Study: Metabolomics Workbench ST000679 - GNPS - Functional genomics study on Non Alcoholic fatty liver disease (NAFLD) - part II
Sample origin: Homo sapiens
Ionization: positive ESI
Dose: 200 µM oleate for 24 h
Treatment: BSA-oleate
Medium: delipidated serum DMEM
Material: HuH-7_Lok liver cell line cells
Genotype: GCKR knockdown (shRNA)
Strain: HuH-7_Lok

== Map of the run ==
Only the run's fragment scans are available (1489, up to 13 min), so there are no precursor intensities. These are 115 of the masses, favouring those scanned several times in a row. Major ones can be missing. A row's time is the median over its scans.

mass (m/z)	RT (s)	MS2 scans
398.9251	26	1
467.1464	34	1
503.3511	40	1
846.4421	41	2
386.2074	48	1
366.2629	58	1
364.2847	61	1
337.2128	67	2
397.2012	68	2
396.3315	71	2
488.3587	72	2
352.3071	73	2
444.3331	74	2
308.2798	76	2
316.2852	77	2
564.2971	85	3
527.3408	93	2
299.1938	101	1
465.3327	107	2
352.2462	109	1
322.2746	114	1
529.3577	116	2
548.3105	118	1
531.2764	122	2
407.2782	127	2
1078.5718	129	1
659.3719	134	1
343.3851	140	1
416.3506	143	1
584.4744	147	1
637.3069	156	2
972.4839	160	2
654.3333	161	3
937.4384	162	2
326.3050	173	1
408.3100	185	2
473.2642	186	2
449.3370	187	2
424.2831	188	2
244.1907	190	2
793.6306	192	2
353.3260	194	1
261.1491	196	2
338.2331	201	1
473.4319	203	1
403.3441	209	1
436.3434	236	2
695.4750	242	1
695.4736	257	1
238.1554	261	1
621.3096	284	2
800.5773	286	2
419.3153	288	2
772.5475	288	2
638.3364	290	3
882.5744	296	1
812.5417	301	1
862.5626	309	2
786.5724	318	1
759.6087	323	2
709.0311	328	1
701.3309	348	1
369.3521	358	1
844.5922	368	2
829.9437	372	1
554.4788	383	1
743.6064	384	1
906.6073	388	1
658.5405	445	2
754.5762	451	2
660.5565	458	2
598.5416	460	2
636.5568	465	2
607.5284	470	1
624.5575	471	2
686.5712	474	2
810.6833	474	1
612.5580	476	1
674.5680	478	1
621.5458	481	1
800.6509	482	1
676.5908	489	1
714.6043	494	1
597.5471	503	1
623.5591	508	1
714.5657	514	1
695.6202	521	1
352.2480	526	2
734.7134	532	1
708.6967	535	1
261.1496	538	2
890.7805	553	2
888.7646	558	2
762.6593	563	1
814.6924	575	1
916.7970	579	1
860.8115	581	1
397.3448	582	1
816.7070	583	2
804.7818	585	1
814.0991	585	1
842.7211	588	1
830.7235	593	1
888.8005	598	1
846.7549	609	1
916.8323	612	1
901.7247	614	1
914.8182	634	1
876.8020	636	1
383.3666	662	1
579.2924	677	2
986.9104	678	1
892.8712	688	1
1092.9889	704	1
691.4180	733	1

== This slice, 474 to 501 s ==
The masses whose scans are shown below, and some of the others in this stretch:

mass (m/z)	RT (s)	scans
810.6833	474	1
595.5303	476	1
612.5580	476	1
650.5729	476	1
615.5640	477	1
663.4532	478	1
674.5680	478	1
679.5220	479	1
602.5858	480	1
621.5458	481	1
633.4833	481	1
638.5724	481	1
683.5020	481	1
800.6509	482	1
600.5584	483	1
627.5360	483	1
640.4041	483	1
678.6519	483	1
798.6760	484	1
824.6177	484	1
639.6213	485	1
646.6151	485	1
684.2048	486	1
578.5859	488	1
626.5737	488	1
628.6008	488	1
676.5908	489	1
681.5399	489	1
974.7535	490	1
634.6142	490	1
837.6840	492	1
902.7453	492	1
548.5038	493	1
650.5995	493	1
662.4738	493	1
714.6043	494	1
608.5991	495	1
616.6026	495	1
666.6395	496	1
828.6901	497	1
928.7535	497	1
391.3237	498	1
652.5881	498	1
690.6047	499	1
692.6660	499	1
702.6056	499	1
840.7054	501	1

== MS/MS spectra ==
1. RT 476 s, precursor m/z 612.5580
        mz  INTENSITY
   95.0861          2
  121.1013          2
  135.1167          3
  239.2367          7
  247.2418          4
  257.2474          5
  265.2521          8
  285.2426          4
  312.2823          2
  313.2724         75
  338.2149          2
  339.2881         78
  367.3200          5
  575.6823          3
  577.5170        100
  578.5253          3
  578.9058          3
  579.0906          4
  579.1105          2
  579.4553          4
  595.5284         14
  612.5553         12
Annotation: [M+NH4]+ of DG 16:0_18:1, C37H70O5 (rule-based lipid annotation). Double-bond positions are not determined.
Annotated peaks:
239.2367: C16H31O+
257.2474: C16H33O2+
265.2521: C18H33O+
285.2426: C17H33O3+
313.2724: C19H37O3+
339.2881: C21H39O3+
367.3200: C23H43O3+
577.5170: C37H69O4+ loss of H2O + NH3
595.5284: C37H71O5+ loss of NH3
612.5553: precursor

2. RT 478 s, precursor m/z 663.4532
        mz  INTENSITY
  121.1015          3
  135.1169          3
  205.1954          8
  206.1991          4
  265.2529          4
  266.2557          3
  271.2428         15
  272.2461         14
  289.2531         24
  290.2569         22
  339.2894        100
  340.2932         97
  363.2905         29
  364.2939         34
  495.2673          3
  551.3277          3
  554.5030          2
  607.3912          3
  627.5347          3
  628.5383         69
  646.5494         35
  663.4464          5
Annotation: C42H64O4P+; most likely C42H63O4P as [M+H]+. No structure assigned. Much of the strong signal is not assigned to this ion.

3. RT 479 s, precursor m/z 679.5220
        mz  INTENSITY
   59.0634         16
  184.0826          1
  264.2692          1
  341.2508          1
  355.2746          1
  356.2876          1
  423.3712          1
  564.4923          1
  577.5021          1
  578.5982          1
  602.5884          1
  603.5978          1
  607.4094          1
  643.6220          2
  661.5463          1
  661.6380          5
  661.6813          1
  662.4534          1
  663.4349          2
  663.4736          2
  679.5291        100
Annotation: Ion formula C42H72NaO5+; adduct and structure open. This ion alone may not settle the call.

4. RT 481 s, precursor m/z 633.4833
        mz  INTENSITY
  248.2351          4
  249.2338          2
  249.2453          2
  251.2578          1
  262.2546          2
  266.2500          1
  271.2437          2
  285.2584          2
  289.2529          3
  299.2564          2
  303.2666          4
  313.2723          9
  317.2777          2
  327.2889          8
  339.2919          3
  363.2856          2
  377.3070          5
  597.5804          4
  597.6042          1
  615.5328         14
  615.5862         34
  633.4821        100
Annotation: Elutes with scan 1, and together they fit one molecule, C37H70O5, as [M+NH4]+ there and [M+K]+ here. The ion is then C37H70KO5+.

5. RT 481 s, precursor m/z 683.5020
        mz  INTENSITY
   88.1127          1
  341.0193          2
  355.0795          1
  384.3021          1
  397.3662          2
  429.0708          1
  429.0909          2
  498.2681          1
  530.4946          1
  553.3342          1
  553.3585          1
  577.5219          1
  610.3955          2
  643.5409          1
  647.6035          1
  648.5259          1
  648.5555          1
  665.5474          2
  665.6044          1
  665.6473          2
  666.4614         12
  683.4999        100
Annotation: Ion formula probably C41H72KO5+. This ion alone may not settle the call.

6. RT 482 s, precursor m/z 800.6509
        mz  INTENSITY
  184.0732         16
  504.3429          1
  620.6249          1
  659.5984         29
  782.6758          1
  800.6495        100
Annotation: Level 3: PC O-38:2 | C46H90NO7P | [M+H]+. Sum composition; the individual chains are not resolved.
Annotated peaks:
184.0732: C5H15NO4P+
659.5984: C43H79O4+
800.6495: precursor

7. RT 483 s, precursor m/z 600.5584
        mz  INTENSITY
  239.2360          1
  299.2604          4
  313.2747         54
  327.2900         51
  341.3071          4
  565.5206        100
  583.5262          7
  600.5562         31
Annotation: Lipid: DG 16:0_17:0 (C36H70O5, [M+NH4]+). The spectrum gives chain length, not branching or attachment site.
Annotated peaks:
313.2747: C19H37O3+
327.2900: C20H39O3+
565.5206: C36H69O4+ loss of H2O + NH3
583.5262: C36H71O5+ loss of NH3
600.5562: precursor

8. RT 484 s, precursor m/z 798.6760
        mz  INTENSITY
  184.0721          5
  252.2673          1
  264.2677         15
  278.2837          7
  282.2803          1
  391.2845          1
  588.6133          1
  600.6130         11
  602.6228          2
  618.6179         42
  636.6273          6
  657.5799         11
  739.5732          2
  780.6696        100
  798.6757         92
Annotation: C47H92NO8+; most likely C47H91NO8 as [M+H]+. No structure assigned.
Annotated peaks:
264.2677: C18H34N+
278.2837: C19H36N+
618.6179: C41H80NO2+ loss of C6H12O6
636.6273: C41H82NO3+ loss of C6H10O5
780.6696: C47H90NO7+ loss of H2O
798.6757: precursor

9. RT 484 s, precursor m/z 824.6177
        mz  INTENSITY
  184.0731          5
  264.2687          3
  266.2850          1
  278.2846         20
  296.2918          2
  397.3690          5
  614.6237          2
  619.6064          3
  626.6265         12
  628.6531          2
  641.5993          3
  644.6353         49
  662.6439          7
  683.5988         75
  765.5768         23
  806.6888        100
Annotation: Ion formula probably C47H87NO8P+.
Annotated peaks:
184.0731: C5H15NO4P+
278.2846: C19H36N+
397.3690: C25H49O3+
626.6265: C43H80NO+ loss of C4H7O7P
644.6353: C43H82NO2+ loss of C4H5O6P
662.6439: C43H84NO3+ loss of C4H3O5P
683.5988: C45H79O4+ loss of C2H8NO4P
765.5768: C45H82O7P+ loss of C2H5NO

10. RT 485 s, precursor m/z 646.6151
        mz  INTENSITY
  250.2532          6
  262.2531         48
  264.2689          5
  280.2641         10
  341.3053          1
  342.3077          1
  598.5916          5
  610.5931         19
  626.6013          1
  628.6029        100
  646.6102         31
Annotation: C42H80NO3+; most likely C42H79NO3 as [M+H]+. No structure assigned.
Annotated peaks:
250.2532: C17H32N+
262.2531: C18H32N+
264.2689: C18H34N+
280.2641: C18H34NO+
598.5916: C41H76NO+ loss of CH4O2
610.5931: C42H76NO+ loss of 2 H2O
628.6029: C42H78NO2+ loss of H2O
646.6102: precursor

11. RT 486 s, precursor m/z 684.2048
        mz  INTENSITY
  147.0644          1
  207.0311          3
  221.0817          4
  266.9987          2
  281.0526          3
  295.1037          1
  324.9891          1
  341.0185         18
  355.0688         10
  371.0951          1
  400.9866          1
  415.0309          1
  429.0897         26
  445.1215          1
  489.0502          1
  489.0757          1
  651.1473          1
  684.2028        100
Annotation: Likely siloxane background ion.

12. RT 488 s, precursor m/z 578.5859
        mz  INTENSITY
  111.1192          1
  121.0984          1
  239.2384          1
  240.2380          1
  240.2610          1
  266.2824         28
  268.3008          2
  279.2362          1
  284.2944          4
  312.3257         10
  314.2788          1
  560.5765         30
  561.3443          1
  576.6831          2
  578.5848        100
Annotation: Ion formula C38H76NO2+; adduct and structure open.
Annotated peaks:
266.2824: C18H36N+
268.3008: C18H38N+
284.2944: C18H38NO+
312.3257: C20H42NO+
560.5765: C38H74NO+ loss of H2O
578.5848: precursor

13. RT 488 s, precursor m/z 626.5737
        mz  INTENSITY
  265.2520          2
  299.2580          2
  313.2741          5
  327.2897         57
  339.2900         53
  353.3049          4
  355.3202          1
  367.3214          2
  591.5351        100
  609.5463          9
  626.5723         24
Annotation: diacylglycerol; DG 17:0_18:1; C38H72O5; [M+NH4]+.
Annotated peaks:
313.2741: C19H37O3+
327.2897: C20H39O3+
339.2900: C21H39O3+
353.3049: C22H41O3+
591.5351: C38H71O4+ loss of H2O + NH3
609.5463: C38H73O5+ loss of NH3
626.5723: precursor

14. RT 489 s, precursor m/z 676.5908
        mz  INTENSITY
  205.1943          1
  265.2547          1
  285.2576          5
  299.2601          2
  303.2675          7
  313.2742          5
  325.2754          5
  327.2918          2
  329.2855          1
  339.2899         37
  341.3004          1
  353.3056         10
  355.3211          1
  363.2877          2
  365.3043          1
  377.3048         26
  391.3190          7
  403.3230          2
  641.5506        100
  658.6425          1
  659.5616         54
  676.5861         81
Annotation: Fragments are those of a diacylglycerol. Mass fits DG 18:1_21:3, C42H74O5, as [M+NH4]+.
Annotated peaks:
285.2576: C21H33+
303.2675: C21H35O+
313.2742: C19H37O3+
325.2754: C20H37O3+
339.2899: C21H39O3+
353.3056: C22H41O3+
377.3048: C24H41O3+
391.3190: C25H43O3+
641.5506: C42H73O4+ loss of H2O + NH3
659.5616: C42H75O5+ loss of NH3
676.5861: precursor

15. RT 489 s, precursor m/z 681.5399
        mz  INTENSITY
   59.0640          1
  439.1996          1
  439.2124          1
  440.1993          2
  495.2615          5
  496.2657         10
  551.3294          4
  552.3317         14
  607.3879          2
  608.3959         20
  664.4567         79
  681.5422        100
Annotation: Ion formula C42H74NaO5+; adduct and structure open. This ion alone may not settle the call. Much of the strong signal is not assigned to this ion.

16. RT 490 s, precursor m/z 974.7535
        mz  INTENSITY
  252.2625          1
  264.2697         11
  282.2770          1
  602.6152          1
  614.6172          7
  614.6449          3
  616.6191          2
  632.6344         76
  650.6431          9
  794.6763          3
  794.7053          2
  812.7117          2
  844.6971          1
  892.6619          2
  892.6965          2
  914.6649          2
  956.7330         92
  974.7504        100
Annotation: C54H104NO13+; most likely C54H103NO13 as [M+H]+. No structure assigned. Likely class: Sphingolipids.
Annotated peaks:
264.2697: C18H34N+
632.6344: C42H82NO2+
650.6431: C42H84NO3+
956.7330: C54H102NO12+ loss of H2O
974.7504: precursor

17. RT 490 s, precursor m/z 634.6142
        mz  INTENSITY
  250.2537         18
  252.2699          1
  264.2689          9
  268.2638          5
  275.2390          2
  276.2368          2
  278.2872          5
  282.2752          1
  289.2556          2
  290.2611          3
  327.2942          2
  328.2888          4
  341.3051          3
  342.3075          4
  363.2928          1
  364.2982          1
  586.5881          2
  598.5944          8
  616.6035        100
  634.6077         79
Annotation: C41H80NO3+; most likely C41H79NO3 as [M+H]+. No structure assigned.
Annotated peaks:
250.2537: C17H32N+
264.2689: C18H34N+
268.2638: C17H34NO+
598.5944: C41H76NO+ loss of 2 H2O
616.6035: C41H78NO2+ loss of H2O
634.6077: precursor

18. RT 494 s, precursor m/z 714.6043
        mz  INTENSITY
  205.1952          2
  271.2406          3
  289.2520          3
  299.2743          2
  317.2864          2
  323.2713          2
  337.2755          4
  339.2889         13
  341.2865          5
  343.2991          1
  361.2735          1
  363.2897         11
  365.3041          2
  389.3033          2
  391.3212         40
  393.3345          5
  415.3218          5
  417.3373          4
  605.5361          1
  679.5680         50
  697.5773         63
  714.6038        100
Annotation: Level 3: DG 42:6 | C45H76O5 | [M+NH4]+. Sum composition; the individual chains are not resolved.
Annotated peaks:
271.2406: C20H31+
289.2520: C20H33O+
339.2889: C21H39O3+
363.2897: C23H39O3+
391.3212: C25H43O3+
393.3345: C25H45O3+
415.3218: C27H43O3+
417.3373: C27H45O3+
679.5680: C45H75O4+ loss of H2O + NH3
697.5773: C45H77O5+ loss of NH3
714.6038: precursor

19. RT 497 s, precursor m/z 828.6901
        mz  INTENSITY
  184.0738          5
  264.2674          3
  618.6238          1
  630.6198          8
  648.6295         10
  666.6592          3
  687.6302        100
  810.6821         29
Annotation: Mass differences fit H2O to 810.6821, C6H12O6 to 648.6295. No confident formula. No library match.

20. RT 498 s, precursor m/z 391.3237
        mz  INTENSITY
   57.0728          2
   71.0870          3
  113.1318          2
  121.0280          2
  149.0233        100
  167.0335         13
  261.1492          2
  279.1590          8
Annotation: C25H43O3+; most likely C25H42O3 as [M+H]+. No structure assigned.

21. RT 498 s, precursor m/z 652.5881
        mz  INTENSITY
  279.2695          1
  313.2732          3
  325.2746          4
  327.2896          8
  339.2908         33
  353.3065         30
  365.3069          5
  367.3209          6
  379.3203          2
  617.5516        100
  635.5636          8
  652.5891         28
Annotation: [M+NH4]+ of DG 18:1_19:1, C40H74O5 (rule-based lipid annotation).
Annotated peaks:
327.2896: C20H39O3+
339.2908: C21H39O3+
353.3065: C22H41O3+
365.3069: C23H41O3+
367.3209: C23H43O3+
617.5516: C40H73O4+ loss of H2O + NH3
635.5636: C40H75O5+ loss of NH3
652.5891: precursor

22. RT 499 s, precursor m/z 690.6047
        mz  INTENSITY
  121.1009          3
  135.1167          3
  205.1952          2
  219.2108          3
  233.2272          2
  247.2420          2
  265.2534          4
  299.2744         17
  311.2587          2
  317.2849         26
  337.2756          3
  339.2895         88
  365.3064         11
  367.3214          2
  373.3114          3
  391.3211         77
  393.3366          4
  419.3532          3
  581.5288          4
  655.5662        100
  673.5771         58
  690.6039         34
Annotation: DG 18:1_22:3, C43H76O5, [M+NH4]+; diacylglycerol by its class-specific fragments.
Annotated peaks:
299.2744: C22H35+
317.2849: C22H37O+
339.2895: C21H39O3+
365.3064: C23H41O3+
391.3211: C25H43O3+
655.5662: C43H75O4+ loss of H2O + NH3
673.5771: C43H77O5+ loss of NH3
690.6039: precursor

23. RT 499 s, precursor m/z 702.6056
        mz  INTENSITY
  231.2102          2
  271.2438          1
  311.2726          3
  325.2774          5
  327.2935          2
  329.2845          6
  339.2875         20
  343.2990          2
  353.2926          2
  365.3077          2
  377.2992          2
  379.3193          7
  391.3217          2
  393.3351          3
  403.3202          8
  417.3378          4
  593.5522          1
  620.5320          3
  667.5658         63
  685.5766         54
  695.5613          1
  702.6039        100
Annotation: DG 41:5, C44H76O5, [M+NH4]+; diacylglycerol by its class-specific fragments.
Annotated peaks:
311.2726: C23H35+
329.2845: C23H37O+
339.2875: C21H39O3+
379.3193: C24H43O3+
393.3351: C25H45O3+
403.3202: C26H43O3+
417.3378: C27H45O3+
667.5658: C44H75O4+ loss of H2O + NH3
685.5766: C44H77O5+ loss of NH3
702.6039: precursor

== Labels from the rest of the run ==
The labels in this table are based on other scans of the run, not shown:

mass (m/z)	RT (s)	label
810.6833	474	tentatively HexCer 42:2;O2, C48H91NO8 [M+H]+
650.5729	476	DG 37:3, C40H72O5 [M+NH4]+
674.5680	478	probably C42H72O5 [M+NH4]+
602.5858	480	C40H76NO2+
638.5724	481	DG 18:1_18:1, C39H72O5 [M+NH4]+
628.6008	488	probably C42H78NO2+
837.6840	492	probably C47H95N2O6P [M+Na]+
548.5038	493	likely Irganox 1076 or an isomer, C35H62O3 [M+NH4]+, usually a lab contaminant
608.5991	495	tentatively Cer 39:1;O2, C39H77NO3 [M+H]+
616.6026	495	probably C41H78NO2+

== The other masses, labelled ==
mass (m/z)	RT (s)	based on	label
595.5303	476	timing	probably [M+H]+ of the molecule that gives 612.5580 (DG 16:0_18:1)
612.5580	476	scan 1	DG 16:0_18:1, C37H70O5 [M+NH4]+
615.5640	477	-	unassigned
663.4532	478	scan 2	probably C42H63O4P [M+H]+ (the spectrum may be mixed)
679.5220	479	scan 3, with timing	probably [M+Na]+ of the molecule that gives 674.5680 (C42H72O5)
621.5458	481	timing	probably [M+H]+ of the molecule that gives 638.5724 (DG 18:1_18:1)
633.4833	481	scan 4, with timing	probably [M+K]+ of the molecule that gives 612.5580 (DG 16:0_18:1)
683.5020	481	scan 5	tentatively C41H72KO5+
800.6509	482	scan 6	PC O-38:2, C46H90NO7P [M+H]+
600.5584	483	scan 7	DG 16:0_17:0, C36H70O5 [M+NH4]+
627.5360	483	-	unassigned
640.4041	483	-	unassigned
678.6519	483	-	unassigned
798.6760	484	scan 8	probably C47H91NO8 [M+H]+
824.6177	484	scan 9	tentatively C47H87NO8P+
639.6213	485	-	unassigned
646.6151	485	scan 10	probably C42H79NO3 [M+H]+
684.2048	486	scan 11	probably a siloxane background ion
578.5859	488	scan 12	C38H76NO2+
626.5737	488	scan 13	DG 17:0_18:1, C38H72O5 [M+NH4]+
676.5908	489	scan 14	DG 18:1_21:3, C42H74O5 [M+NH4]+
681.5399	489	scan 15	probably C42H74NaO5+ (the spectrum may be mixed)
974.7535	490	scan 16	probably C54H103NO13 [M+H]+
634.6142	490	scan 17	probably C41H79NO3 [M+H]+
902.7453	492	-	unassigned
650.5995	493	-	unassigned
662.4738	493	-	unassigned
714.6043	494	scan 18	DG 42:6, C45H76O5 [M+NH4]+
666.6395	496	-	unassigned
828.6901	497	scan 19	unassigned
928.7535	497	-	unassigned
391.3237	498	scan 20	probably C25H42O3 [M+H]+
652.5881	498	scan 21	DG 18:1_19:1, C40H74O5 [M+NH4]+
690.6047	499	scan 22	DG 18:1_22:3, C43H76O5 [M+NH4]+
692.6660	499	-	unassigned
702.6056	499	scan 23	DG 41:5, C44H76O5 [M+NH4]+
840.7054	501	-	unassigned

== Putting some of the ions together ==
- At 476 s, 3 masses probably come from one molecule, DG 16:0_18:1 (C37H70O5): 612.5580 [M+NH4]+, 595.5303 [M+H]+ and 633.4833 [M+K]+.
- At 478 s, 2 masses probably come from one molecule, C42H72O5: 674.5680 [M+NH4]+ and 679.5220 [M+Na]+.
- At 481 s, 2 masses probably come from one molecule, DG 18:1_18:1 (C39H72O5): 638.5724 [M+NH4]+ and 621.5458 [M+H]+.